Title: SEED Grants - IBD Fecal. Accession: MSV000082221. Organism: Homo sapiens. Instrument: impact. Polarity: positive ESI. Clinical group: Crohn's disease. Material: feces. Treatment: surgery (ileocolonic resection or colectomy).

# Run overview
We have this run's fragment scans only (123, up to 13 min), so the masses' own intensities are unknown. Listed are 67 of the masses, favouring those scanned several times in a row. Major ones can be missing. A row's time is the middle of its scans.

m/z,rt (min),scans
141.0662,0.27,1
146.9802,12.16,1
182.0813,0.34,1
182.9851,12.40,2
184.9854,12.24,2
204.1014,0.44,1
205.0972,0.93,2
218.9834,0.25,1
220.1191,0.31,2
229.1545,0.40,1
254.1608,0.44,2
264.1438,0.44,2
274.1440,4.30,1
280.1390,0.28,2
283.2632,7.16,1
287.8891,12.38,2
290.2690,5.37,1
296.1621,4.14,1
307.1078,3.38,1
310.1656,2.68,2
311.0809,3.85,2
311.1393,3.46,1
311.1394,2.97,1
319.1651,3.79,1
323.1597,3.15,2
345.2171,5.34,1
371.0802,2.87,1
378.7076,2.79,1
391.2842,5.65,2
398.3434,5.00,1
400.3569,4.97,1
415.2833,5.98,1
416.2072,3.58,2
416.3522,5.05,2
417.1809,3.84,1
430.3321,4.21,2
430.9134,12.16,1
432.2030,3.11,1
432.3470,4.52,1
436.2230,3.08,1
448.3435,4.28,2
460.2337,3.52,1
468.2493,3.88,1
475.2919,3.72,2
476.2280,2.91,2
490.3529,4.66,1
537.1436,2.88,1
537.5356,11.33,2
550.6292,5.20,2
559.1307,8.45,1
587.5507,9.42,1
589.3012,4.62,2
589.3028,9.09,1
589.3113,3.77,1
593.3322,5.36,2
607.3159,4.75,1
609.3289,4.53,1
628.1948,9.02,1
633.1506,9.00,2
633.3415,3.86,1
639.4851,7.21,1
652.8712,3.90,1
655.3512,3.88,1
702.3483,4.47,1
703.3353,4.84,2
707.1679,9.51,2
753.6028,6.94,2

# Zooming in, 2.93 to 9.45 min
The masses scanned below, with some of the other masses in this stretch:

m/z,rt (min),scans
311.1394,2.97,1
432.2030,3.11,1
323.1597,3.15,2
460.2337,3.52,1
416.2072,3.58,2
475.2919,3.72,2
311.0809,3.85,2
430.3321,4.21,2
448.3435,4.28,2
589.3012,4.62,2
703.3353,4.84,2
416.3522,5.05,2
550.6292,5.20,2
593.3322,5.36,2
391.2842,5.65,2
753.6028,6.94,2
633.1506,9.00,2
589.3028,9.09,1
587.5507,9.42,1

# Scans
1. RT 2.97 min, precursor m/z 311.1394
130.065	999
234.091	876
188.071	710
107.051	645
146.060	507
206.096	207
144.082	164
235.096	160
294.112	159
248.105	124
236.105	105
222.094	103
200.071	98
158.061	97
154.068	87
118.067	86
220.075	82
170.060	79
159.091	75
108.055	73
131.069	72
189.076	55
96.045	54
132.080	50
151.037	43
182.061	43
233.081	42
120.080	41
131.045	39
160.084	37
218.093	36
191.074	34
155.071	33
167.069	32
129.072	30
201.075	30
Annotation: [M+H]+ of C18H18N2O3; a weak lead is O=C(O)C(Cc1c[nH]c2ccccc12)NCc1ccc(O)cc1 or something close to it.
Possible structures for C18H18N2O3 [M+H]+ (probability):
  0.28 O=C(O)C(Cc1c[nH]c2ccccc12)NCc1ccc(O)cc1
  0.04 O=C(O)C(Cc1c[nH]c2ccccc12)NCc1ccccc1O
  0.68 not listed
Peak formulas, by exact mass:
  294.112 C18H16NO3+ (loss of NH3)
  234.091 C16H12NO+ (loss of C2H7NO2)
  220.075 C15H10NO+ (loss of C3H9NO2)
  206.096 C15H12N+
  200.071 C12H10NO2+
  188.071 C11H10NO2+
  182.061 C12H8NO+
  170.060 C11H8NO+
  159.091 C10H11N2+
  158.061 C10H8NO+
  146.060 C9H8NO+
  144.082 C10H10N+
  132.080 C9H10N+
  130.065 C9H8N+
  120.080 C8H10N+
  107.051 C7H7O+
  96.045 C5H6NO+

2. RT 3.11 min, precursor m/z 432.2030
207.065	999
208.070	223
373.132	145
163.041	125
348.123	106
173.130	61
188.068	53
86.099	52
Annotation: Best ion formula, uncertain: C23H30NO7+.
Peak formulas, by exact mass:
  373.132 C20H21O7+ (loss of C3H9N)
  348.123 C21H18NO4+
  207.065 C11H11O4+
  163.041 C9H7O3+

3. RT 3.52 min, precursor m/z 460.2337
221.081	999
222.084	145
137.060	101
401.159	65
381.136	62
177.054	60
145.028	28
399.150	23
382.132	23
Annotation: Best ion formula, uncertain: C25H34NO7+.
Possible structures for C25H34NO7 [M]+ (probability):
  0.11 COc1cc(CC(CO)Oc2ccc(C=CC(=O)OCC[N+](C)(C)C)cc2OC)ccc1O (in silico)
  0.89 not listed
Peak formulas, by exact mass:
  401.159 C22H25O7+ (loss of C3H9N)
  221.081 C12H13O4+
  177.054 C10H9O3+
  137.060 C8H9O2+

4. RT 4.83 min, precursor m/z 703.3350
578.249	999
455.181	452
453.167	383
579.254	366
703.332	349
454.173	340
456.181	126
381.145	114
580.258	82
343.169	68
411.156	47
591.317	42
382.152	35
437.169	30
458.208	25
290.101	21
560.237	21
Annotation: Formula candidates: C38H47N4O9+, score 0.13. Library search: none.

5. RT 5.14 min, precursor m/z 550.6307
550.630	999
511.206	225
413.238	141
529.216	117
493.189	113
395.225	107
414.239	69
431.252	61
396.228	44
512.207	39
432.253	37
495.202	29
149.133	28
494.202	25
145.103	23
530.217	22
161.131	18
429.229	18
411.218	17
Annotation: Small ions: 149.133 C11H17+, 145.103 C11H13+. No confident formula. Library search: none.

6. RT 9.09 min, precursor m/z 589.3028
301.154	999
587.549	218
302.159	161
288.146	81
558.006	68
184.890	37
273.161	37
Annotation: C33H41N4O6+; most likely C33H40N4O6 as [M+H]+. No structure assigned.
Possible structures for C33H40N4O6 [M+H]+ (probability):
  0.25 CCC1=C(C)C(=Cc2[nH]c(Cc3[nH]c(C=C4NC(=O)C(CC)=C4C)c(C)c3CCC(=O)O)c(CCC(=O)O)c2C)NC1=O
  0.20 CCC1=C(C)C(=Cc2[nH]c(Cc3[nH]c(C=C4NC(=O)C(C)=C4CC)c(C)c3CCC(=O)O)c(CCC(=O)O)c2C)NC1=O
  0.06 CCC1=C(C)C(=O)N=C1Cc1[nH]c(Cc2[nH]c(CC3=NC(=O)C(C)=C3CC)c(C)c2CCC(=O)O)c(CCC(=O)O)c1C
  0.04 CCC1=C(C)C(=O)NC1=Cc1[nH]c(Cc2[nH]c(CC3=NC(=O)C(C)=C3CC)c(CCC(=O)O)c2C)c(C)c1CCC(=O)O
  0.45 not listed
Peak formulas, by exact mass:
  288.146 C13H22NO6+

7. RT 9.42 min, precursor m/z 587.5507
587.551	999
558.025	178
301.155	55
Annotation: Composition C36H72N2NaO2+; not identified further. Another ion of the same compound would help confirm this.

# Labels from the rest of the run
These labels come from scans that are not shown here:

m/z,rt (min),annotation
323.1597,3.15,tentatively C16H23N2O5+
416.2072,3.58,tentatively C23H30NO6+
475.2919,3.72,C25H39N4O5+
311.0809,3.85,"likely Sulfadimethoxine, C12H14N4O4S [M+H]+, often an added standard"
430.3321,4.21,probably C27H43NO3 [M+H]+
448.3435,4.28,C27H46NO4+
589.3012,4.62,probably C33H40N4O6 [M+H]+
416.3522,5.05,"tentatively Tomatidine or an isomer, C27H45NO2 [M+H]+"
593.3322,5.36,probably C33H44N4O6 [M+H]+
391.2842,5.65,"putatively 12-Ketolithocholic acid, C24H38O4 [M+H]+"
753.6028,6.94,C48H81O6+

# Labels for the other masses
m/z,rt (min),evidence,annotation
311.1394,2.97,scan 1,"tentatively O=C(O)C(Cc1c[nH]c2ccccc12)NCc1ccc(O)cc1 or an isomer, C18H18N2O3 [M+H]+"
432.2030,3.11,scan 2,tentatively C23H30NO7+
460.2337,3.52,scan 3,tentatively C25H34NO7+
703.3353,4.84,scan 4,unknown
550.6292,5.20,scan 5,unknown
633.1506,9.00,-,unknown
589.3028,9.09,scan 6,probably C33H40N4O6 [M+H]+
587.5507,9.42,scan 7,probably C36H72N2NaO2+